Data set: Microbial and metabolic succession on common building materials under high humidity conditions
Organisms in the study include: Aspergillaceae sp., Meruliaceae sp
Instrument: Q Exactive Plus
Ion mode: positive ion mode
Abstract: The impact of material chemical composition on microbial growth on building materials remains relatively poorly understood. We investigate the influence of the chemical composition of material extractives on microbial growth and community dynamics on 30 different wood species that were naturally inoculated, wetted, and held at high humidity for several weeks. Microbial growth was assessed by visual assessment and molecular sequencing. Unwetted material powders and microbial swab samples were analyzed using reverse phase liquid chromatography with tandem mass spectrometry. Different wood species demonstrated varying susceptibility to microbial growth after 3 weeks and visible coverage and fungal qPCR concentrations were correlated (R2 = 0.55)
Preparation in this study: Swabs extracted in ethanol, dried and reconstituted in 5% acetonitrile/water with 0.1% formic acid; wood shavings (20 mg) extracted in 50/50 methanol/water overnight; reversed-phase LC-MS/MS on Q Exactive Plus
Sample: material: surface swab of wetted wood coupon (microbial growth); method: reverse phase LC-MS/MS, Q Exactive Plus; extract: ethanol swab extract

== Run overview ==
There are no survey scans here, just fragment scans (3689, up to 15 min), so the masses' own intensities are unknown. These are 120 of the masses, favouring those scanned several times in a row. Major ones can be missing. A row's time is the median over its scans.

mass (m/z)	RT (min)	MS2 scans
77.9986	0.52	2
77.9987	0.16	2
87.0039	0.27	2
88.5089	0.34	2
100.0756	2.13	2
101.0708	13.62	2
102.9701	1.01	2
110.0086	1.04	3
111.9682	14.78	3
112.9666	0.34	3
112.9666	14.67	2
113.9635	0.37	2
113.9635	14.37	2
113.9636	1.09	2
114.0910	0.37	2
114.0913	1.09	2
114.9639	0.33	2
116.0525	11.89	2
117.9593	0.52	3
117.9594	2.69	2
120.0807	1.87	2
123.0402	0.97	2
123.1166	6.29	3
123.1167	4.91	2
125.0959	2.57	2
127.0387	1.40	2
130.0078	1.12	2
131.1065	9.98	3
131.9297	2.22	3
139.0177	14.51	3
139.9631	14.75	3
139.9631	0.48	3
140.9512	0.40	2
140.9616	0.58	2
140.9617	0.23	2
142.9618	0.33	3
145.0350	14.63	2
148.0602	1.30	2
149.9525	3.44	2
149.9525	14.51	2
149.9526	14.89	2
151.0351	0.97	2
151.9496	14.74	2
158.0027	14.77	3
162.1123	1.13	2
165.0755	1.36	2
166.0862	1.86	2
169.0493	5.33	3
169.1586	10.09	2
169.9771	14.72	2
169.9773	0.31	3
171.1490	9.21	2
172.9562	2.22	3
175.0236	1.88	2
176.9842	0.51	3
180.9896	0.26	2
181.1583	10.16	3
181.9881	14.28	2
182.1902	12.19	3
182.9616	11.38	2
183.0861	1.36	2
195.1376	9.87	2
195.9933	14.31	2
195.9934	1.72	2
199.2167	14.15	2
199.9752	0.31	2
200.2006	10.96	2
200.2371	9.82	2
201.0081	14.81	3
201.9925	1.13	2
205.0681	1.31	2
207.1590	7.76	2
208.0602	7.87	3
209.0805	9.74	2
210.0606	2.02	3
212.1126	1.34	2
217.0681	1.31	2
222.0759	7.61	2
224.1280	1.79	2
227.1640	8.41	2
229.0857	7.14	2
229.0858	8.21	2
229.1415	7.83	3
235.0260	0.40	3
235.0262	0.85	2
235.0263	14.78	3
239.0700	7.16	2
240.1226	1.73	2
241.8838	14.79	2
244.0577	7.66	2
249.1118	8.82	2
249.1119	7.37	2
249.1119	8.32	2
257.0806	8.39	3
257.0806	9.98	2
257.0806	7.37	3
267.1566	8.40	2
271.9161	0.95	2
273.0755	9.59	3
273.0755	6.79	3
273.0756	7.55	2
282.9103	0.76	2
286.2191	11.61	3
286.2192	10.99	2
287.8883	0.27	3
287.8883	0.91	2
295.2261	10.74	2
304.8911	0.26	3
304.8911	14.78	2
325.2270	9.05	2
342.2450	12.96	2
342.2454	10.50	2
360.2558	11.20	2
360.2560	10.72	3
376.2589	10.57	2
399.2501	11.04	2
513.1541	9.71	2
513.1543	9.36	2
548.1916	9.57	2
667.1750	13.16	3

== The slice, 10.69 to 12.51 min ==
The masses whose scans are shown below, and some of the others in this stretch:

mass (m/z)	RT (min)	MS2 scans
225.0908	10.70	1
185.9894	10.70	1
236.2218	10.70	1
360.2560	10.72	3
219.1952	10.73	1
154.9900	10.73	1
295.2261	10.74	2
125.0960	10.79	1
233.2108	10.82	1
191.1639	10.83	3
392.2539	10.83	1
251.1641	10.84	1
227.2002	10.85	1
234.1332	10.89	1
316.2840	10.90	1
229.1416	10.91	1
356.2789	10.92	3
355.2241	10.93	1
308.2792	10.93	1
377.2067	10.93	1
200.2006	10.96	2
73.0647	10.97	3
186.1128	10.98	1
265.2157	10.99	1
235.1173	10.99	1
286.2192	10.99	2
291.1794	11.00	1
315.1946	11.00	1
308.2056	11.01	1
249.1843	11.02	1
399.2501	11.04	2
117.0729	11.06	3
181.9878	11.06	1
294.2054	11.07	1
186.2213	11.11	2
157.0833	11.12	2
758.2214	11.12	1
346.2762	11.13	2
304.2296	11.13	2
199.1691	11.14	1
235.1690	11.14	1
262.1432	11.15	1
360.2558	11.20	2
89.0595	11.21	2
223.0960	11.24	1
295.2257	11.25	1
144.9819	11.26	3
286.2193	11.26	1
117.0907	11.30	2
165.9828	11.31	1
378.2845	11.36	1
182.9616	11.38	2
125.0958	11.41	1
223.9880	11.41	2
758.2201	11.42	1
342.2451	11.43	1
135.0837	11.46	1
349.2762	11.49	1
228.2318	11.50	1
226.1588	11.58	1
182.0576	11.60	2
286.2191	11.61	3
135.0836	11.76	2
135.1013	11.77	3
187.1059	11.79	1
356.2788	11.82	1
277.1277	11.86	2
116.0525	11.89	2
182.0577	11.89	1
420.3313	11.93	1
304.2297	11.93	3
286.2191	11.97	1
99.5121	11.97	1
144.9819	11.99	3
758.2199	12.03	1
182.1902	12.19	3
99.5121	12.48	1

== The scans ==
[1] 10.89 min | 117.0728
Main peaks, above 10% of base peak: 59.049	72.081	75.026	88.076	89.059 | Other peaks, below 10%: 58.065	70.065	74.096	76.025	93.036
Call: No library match. Formula: undetermined. Losses from the precursor: C3H6 to 75.026.

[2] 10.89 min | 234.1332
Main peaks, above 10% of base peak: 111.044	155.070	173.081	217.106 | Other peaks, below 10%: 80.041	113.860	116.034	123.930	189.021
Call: Likely Lactone G (AA-DEG), O=C1CCCCC(=O)OCCOCCO1 (C10H16O5, [M+NH4]+). Estimated probability 0.84.
Annotated peaks: 217.106 = C10H17O5+ (loss of NH3); 173.081 = C8H13O4+ (loss of C2H7NO); 155.070 = C8H11O3+; 111.044 = C6H7O2+
Candidates for C10H16O5 [M+NH4]+, with the chance of each: Lactone G (AA-DEG), O=C1CCCCC(=O)OCCOCCO1 (0.84); not listed (0.16)

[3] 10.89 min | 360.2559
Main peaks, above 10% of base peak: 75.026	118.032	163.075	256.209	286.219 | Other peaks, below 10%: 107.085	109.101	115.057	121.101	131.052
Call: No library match. Candidate ion formulas, none certain: C19H38NO3S+, score 0.87. Top candidate: [M+H]+ of C19H37NO3S. Under C19H38NO3S+: assigned ions: 286.219 C16H32NOS+, 256.209 C15H30NS+, 163.075 C10H11O2+, 131.052 C6H11OS+, 121.101 C9H13+, 118.032 C4H8NOS+, 115.057 C6H11S+, 109.101 C8H13+, 107.085 C8H11+, 75.026 C3H7S+.

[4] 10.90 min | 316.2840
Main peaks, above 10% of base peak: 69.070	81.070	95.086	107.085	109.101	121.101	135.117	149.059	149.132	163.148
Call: Tentative composition C18H38NO3+. This ion alone may not settle the call. Estimated probability 0.65.
Annotated peaks: 163.148 = C12H19+; 149.132 = C11H17+; 135.117 = C10H15+; 121.101 = C9H13+; 109.101 = C8H13+; 107.085 = C8H11+; 95.086 = C7H11+; 81.070 = C6H9+; 69.070 = C5H9+

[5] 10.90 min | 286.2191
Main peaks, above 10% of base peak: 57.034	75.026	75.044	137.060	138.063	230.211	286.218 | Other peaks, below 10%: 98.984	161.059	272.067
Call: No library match. Formula: undetermined. Fragments with one fitting formula: 75.044 C3H7O2+, 57.034 C3H5O+.

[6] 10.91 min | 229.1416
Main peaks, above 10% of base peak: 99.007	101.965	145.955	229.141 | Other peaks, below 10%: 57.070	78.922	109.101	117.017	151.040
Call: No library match. Formula: undetermined. Fragments with one fitting formula: 99.007 C4H3O3+, 57.070 C4H9+.

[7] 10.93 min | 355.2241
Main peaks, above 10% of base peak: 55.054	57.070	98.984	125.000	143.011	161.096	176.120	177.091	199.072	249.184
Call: Ion C16H36O6P+, likely [M+H]+ of C16H35O6P; structure open. Estimated probability 0.89.
Annotated peaks: 249.184 = C16H25O2+; 199.072 = C6H16O5P+; 177.091 = C11H13O2+; 176.120 = C12H16O+•; 161.096 = C11H13O+; 143.011 = C2H8O5P+; 125.000 = C2H6O4P+; 98.984 = H4O4P+; 57.070 = C4H9+; 55.054 = C4H7+
Candidates for C16H35O6P [M+H]+, with the chance of each: CCCCOCCOP(=O)(OCCCC)OCCOCCCC (in silico) (0.16); not listed (0.84)

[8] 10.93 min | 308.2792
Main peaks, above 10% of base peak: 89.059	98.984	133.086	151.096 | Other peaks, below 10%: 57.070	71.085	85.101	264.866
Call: Ion C16H38NO4+, likely [M+NH4]+ of C16H34O4; structure open. Some main peaks are unassigned, so the spectrum may be mixed.

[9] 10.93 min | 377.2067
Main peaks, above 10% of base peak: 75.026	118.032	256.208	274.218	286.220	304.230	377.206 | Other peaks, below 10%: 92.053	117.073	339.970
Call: Elutes with scan 7, and together they fit one molecule, C16H35O6P, as [M+H]+ there and [M+Na]+ here. That would make the ion C16H35NaO6P+.

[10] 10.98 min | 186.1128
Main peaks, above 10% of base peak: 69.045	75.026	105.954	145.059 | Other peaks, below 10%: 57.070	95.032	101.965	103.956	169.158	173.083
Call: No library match. Formula: undetermined. Fragments with one fitting formula: 57.070 C4H9+.

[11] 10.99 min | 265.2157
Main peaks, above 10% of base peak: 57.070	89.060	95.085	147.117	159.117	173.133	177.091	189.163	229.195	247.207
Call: Ion C17H29O2+, likely [M+H]+ of C17H28O2; structure open. Estimated probability 0.88.
Annotated peaks: 229.195 = C17H25+ (loss of 2 H2O); 189.163 = C14H21+ (loss of C3H8O2); 147.117 = C11H15+; 95.085 = C7H11+; 57.070 = C4H9+

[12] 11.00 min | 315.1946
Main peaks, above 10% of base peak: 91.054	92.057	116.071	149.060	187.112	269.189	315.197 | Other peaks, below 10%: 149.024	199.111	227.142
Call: Tentatively CC(C)c1ccc2c(c1)C(=O)CC1C(C)(C(=O)O)CCCC21C or a related isomer (C20H26O3, [M+H]+). Estimated probability 0.58. Class: Prenol lipids.
Annotated peaks: 315.197 = C20H27O3+ precursor; 269.189 = C19H25O+ (loss of CH2O2); 227.142 = C16H19O+ (loss of C4H8O2); 199.111 = C14H15O+; 187.112 = C13H15O+; 149.060 = C9H9O2+; 149.024 = C8H5O3+; 91.054 = C7H7+
Candidates for C20H26O3 [M+H]+, with the chance of each: CC(C)c1ccc2c(c1)C(=O)CC1C(C)(C(=O)O)CCCC21C (0.36); CC(C)c1ccc2c(c1)C(=O)CC1C(C)(OC=O)CCCC21C (0.12); C=CCOc1ccc2c(c1)C1(C)CCCC(C)(C(=O)O)C1CC2 (0.06); not listed (0.46)

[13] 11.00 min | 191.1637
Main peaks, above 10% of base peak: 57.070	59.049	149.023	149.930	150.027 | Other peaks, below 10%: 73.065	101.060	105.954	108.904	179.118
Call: Ion C10H23O3+, likely [M+H]+ of C10H22O3; structure open. Some main peaks are unassigned, so the spectrum may be mixed.

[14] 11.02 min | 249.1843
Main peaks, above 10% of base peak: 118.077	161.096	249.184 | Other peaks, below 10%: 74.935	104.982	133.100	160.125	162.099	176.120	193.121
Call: Ion C16H25O2+, likely [M+H]+ of C16H24O2; structure open. Estimated probability 0.76.
Annotated peaks: 249.184 = C16H25O2+ precursor; 161.096 = C11H13O+ (loss of C5H12O); 118.077 = C9H10+•

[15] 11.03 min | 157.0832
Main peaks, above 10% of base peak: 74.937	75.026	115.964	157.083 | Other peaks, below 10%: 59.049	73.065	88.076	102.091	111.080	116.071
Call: Ion formula C6H14NaO3+; adduct and structure open. This ion alone may not settle the call.

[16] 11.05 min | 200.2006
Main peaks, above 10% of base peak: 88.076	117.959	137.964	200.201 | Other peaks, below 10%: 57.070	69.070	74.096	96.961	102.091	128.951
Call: Ion C12H26NO+, likely [M+H]+ of C12H25NO; structure open. Estimated probability 0.74.
Annotated peaks: 200.201 = C12H26NO+ precursor; 102.091 = C5H12NO+ (loss of C7H14); 88.076 = C4H10NO+; 74.096 = C4H12N+; 69.070 = C5H9+; 57.070 = C4H9+
Candidates for C12H25NO [M+H]+, with the chance of each: N,N-diethyloctanamide, CCCCCCCC(=O)N(CC)CC (0.10); Dodecanamide, CCCCCCCCCCCC(N)=O (0.05); not listed (0.85)

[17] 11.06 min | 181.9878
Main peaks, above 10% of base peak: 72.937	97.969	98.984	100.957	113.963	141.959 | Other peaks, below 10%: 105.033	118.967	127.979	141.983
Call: Likely inorganic or metal-containing ion. Estimated probability 0.80.

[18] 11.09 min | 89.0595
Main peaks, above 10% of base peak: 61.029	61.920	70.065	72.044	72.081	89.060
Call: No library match. Formula: undetermined. Losses from the precursor: C2H4 to 61.029. Fragments with one fitting formula: 61.029 C2H5O2+.

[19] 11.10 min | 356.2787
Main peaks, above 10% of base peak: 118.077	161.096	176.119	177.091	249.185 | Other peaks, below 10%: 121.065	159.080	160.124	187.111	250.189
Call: Tentatively 1,4-bis(2-tert-butylperoxypropan-2-yl)benzene, CC(C)(C)OOC(C)(C)c1ccc(C(C)(C)OOC(C)(C)C)cc1 (C20H34O4, [M+NH4]+). Estimated probability 0.56.
Annotated peaks: 187.111 = C13H15O+; 177.091 = C11H13O2+; 176.119 = C12H16O+•; 161.096 = C11H13O+; 121.065 = C8H9O+; 118.077 = C9H10+•
Candidates for C20H34O4 [M+NH4]+, with the chance of each: 1,4-bis(2-tert-butylperoxypropan-2-yl)benzene, CC(C)(C)OOC(C)(C)c1ccc(C(C)(C)OOC(C)(C)C)cc1 (0.56); not listed (0.44)

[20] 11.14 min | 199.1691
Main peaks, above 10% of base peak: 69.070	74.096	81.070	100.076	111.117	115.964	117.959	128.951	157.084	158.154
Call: Ion C12H23O2+, likely [M+H]+ of C12H22O2; structure open. Some main peaks are unassigned, so the spectrum may be mixed.

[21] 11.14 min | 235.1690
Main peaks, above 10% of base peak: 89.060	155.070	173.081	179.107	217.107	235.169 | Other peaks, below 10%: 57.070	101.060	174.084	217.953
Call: Ion formula C15H23O2+; adduct and structure open. This scan alone may not settle the call.

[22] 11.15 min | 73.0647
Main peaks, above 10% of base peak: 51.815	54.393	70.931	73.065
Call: Ion formula C4H9O+; adduct and structure open. This scan alone may not settle the call.

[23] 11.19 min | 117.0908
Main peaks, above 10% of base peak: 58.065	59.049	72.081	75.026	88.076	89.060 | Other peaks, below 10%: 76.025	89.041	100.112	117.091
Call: Ion formula C6H13O2+; adduct and structure open. May be an in-source fragment. Some main peaks are unassigned, so the spectrum may be mixed.

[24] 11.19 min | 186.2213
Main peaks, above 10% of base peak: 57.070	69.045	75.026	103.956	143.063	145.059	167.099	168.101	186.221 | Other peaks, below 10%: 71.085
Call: Tentative composition C12H28N+. This spectrum alone may not be enough to confirm it. Some main peaks are unassigned, so the spectrum may be mixed.

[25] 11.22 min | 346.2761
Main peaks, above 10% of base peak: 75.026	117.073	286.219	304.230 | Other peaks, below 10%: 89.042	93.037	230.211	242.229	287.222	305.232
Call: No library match. Candidate ion formulas, none certain: C19H40NO2S+, score 0.50. Top candidate: [M+H]+ of C19H39NO2S. Under C19H40NO2S+: fragments: 304.230 C16H34NO2S+, 286.219 C16H32NOS+, 230.211 C13H28NO2+, 117.073 C6H13S+, 93.037 C3H9OS+, 75.026 C3H7S+. Losses from the precursor: C3H6 to 304.230.

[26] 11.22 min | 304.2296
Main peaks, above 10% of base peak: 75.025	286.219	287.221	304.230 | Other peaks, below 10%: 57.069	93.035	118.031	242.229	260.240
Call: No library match. Candidate ion formulas, none certain: C16H34NO2S+, score 0.10. Losses from the precursor: H2O to 286.219.

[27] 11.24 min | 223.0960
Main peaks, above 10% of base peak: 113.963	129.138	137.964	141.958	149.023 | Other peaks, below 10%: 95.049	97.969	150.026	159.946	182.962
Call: Tentatively Diethyl phthalate, CCOC(=O)c1ccccc1C(=O)OCC (C12H14O4, [M+H]+). Estimated probability 0.61.
Annotated peaks: 149.023 = C8H5O3+ (loss of C4H10O); 95.049 = C6H7O+
Candidates for C12H14O4 [M+H]+, with the chance of each: Diethyl phthalate, CCOC(=O)c1ccccc1C(=O)OCC (0.61); not listed (0.39)

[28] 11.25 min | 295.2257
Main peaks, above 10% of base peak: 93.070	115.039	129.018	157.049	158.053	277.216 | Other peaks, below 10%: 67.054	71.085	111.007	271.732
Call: Ion formula C18H31O3+; adduct and structure open. This scan alone may not settle the call. Some main peaks are unassigned, so the spectrum may be mixed.

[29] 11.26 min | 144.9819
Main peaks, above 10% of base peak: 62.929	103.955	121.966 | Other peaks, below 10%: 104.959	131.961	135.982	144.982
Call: Likely inorganic or metal-containing ion. Estimated probability 0.80.

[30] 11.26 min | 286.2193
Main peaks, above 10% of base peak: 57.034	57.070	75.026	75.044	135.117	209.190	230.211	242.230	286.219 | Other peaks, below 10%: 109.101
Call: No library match. Formula: undetermined. Losses from the precursor: CO2 to 242.230. Fragments with one fitting formula: 109.101 C8H13+, 75.044 C3H7O2+, 57.070 C4H9+, 57.034 C3H5O+.

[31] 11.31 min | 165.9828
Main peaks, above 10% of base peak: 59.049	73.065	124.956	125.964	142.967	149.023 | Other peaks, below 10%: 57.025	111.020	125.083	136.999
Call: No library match. Formula: undetermined.

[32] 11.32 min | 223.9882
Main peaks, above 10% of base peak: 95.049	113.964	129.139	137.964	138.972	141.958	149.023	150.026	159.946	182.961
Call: Likely inorganic or metal-containing ion. Estimated probability 0.80.

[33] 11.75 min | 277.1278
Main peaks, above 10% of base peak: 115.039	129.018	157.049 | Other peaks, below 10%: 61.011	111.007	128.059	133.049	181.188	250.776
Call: Likely Triethyl citrate, CCOC(=O)CC(O)(CC(=O)OCC)C(=O)OCC or a close isomer (C12H20O7, [M+H]+). Estimated probability 0.79.
Annotated peaks: 157.049 = C7H9O4+; 133.049 = C5H9O4+; 129.018 = C5H5O4+; 115.039 = C5H7O3+; 111.007 = C5H3O3+
Candidates for C12H20O7 [M+H]+, with the chance of each: Triethyl citrate, CCOC(=O)CC(O)(CC(=O)OCC)C(=O)OCC (0.46); not listed (0.54)

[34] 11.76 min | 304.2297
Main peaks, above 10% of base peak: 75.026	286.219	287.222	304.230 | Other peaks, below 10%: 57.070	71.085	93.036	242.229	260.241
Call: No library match. Candidate ion formulas, none certain: C16H34NO2S+, score 0.43. Losses from the precursor: H2O to 286.219.

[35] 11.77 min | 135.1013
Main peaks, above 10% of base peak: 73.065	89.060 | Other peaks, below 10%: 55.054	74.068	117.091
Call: Likely 2-(2-Ethoxyethoxy)ethanol, CCOCCOCCO (C6H14O3, [M+H]+). Estimated probability 0.80.
Annotated peaks: 89.060 = C4H9O2+ (loss of C2H6O); 73.065 = C4H9O+ from *CCOCC
Candidates for C6H14O3 [M+H]+, with the chance of each: 2-(2-Ethoxyethoxy)ethanol, CCOCCOCCO (0.80); not listed (0.20)

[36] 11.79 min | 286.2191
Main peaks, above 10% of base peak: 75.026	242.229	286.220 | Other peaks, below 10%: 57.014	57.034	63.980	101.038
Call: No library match. Candidate ion formulas, none certain: C16H32NOS+, score 0.66. Top candidate: [M+H]+ of C16H31NOS. Under C16H32NOS+: fragment formulas: 75.026 C3H7S+, 57.034 C3H5O+.

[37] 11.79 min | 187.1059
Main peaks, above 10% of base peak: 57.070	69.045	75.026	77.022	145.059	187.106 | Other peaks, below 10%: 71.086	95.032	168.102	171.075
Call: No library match. Formula: undetermined. Losses from the precursor: C3H6 to 145.059. Fragments with one fitting formula: 69.045 C3H5N2+, 57.070 C4H9+.

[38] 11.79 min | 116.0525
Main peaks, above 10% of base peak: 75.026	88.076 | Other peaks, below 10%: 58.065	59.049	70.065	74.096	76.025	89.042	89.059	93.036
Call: Tentative composition C5H10NS+. Estimated probability 0.61.
Annotated peaks: 75.026 = C3H7S+ (loss of C2H3N); 70.065 = C4H8N+ (loss of CH2S)

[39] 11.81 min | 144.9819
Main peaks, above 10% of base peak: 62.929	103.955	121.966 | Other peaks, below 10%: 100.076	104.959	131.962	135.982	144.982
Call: Likely inorganic or metal-containing ion. Estimated probability 0.80.

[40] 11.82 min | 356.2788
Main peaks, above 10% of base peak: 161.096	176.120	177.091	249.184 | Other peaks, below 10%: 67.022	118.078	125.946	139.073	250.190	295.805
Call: Tentatively 1,4-bis(2-tert-butylperoxypropan-2-yl)benzene, CC(C)(C)OOC(C)(C)c1ccc(C(C)(C)OOC(C)(C)C)cc1 (C20H34O4, [M+NH4]+). Estimated probability 0.56.
Annotated peaks: 177.091 = C11H13O2+; 176.120 = C12H16O+•; 161.096 = C11H13O+
Candidates for C20H34O4 [M+NH4]+, with the chance of each: 1,4-bis(2-tert-butylperoxypropan-2-yl)benzene, CC(C)(C)OOC(C)(C)c1ccc(C(C)(C)OOC(C)(C)C)cc1 (0.56); not listed (0.44)

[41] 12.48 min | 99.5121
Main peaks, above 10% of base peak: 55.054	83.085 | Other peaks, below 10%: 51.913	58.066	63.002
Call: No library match. Formula: undetermined.

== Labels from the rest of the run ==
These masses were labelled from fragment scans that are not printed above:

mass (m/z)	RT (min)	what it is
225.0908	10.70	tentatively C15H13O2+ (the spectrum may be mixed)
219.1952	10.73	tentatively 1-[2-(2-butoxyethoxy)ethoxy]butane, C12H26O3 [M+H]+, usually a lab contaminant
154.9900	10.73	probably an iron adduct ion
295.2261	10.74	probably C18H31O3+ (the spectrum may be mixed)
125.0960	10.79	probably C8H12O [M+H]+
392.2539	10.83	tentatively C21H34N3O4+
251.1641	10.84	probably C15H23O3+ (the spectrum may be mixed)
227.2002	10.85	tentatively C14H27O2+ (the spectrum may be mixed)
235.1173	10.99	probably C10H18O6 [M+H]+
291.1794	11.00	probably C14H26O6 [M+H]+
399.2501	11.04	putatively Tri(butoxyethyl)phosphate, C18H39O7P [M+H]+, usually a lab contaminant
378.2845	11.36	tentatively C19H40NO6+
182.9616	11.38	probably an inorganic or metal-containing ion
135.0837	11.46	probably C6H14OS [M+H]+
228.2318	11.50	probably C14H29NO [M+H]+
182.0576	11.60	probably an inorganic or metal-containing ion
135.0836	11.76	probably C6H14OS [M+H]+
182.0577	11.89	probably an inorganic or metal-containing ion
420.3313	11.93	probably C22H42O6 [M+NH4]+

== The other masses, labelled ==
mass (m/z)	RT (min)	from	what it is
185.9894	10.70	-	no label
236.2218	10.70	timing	probably [M+NH4]+ of the molecule that gives 219.1952 (tentatively 1-[2-(2-butoxyethoxy)ethoxy]butane), usually a lab contaminant
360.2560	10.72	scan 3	no label
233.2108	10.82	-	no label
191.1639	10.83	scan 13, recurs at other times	probably C10H22O3 [M+H]+ (the spectrum may be mixed) (perhaps background, or a peak's tail)
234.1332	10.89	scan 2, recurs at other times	likely Lactone G (AA-DEG), C10H16O5 [M+NH4]+, usually a lab contaminant (perhaps background, or a peak's tail)
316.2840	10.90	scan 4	tentatively C18H38NO3+
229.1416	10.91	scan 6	no label
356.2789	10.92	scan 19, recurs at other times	tentatively 1,4-bis(2-tert-butylperoxypropan-2-yl)benzene, C20H34O4 [M+NH4]+, usually a lab contaminant (perhaps background, or a peak's tail)
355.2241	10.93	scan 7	probably C16H35O6P [M+H]+
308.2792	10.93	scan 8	probably C16H34O4 [M+NH4]+ (the spectrum may be mixed)
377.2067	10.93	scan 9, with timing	probably [M+Na]+ of the molecule that gives 355.2241 (C16H35O6P)
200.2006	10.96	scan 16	probably C12H25NO [M+H]+
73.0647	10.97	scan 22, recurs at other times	probably C4H9O+ (perhaps background, or a peak's tail)
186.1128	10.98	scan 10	no label
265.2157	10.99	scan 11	probably C17H28O2 [M+H]+
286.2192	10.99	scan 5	no label
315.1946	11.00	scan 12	tentatively CC(C)c1ccc2c(c1)C(=O)CC1C(C)(C(=O)O)CCCC21C or an isomer, C20H26O3 [M+H]+
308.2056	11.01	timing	probably [M+NH4]+ of the molecule that gives 291.1794 (C14H26O6)
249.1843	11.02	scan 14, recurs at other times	probably C16H24O2 [M+H]+ (perhaps background, or a peak's tail)
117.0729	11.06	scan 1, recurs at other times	no label (perhaps background, or a peak's tail)
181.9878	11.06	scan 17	probably an inorganic or metal-containing ion
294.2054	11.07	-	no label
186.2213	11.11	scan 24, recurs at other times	tentatively C12H28N+ (the spectrum may be mixed) (perhaps background, or a peak's tail)
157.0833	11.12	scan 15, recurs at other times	probably C6H14NaO3+ (perhaps background, or a peak's tail)
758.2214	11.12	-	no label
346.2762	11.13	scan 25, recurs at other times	no label (perhaps background, or a peak's tail)
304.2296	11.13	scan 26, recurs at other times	no label (perhaps background, or a peak's tail)
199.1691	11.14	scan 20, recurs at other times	probably C12H22O2 [M+H]+ (the spectrum may be mixed) (perhaps background, or a peak's tail)
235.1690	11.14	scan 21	probably C15H23O2+
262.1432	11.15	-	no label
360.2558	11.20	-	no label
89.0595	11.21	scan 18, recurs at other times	no label (perhaps background, or a peak's tail)
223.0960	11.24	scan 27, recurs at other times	tentatively Diethyl phthalate, C12H14O4 [M+H]+, usually a lab contaminant (perhaps background, or a peak's tail)
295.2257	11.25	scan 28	probably C18H31O3+ (the spectrum may be mixed)
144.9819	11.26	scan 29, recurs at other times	probably an inorganic or metal-containing ion (perhaps background, or a peak's tail)
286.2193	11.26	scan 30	no label
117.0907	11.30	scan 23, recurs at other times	probably C6H13O2+ (the spectrum may be mixed) (perhaps background, or a peak's tail)
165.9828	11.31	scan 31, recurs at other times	no label (perhaps background, or a peak's tail)
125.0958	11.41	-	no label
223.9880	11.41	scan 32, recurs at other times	probably an inorganic or metal-containing ion (perhaps background, or a peak's tail)
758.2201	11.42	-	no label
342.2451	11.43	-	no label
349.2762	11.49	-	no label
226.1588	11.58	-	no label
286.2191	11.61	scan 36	no label
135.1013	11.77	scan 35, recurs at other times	likely 2-(2-Ethoxyethoxy)ethanol, C6H14O3 [M+H]+, usually a lab contaminant (perhaps background, or a peak's tail)
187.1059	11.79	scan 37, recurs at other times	no label (perhaps background, or a peak's tail)
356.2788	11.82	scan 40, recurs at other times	tentatively 1,4-bis(2-tert-butylperoxypropan-2-yl)benzene, C20H34O4 [M+NH4]+, usually a lab contaminant (perhaps background, or a peak's tail)
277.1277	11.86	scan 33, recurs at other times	likely Triethyl citrate or an isomer, C12H20O7 [M+H]+, usually a lab contaminant (perhaps background, or a peak's tail)
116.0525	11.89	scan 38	tentatively C5H10NS+
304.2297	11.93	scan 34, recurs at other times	no label (perhaps background, or a peak's tail)
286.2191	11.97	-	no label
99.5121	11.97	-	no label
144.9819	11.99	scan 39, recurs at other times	probably an inorganic or metal-containing ion (perhaps background, or a peak's tail)
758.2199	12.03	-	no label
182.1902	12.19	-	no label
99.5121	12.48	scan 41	no label

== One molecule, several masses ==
- At 10.73 min, 2 masses probably come from one molecule, tentatively 1-[2-(2-butoxyethoxy)ethoxy]butane (C12H26O3), usually a lab contaminant: 219.1952 [M+H]+ and 236.2218 [M+NH4]+.
- At 10.93 min, 2 masses probably come from one molecule, C16H35O6P: 355.2241 [M+H]+ and 377.2067 [M+Na]+.
- At 11.00 min, 2 masses probably come from one molecule, C14H26O6: 291.1794 [M+H]+ and 308.2056 [M+NH4]+.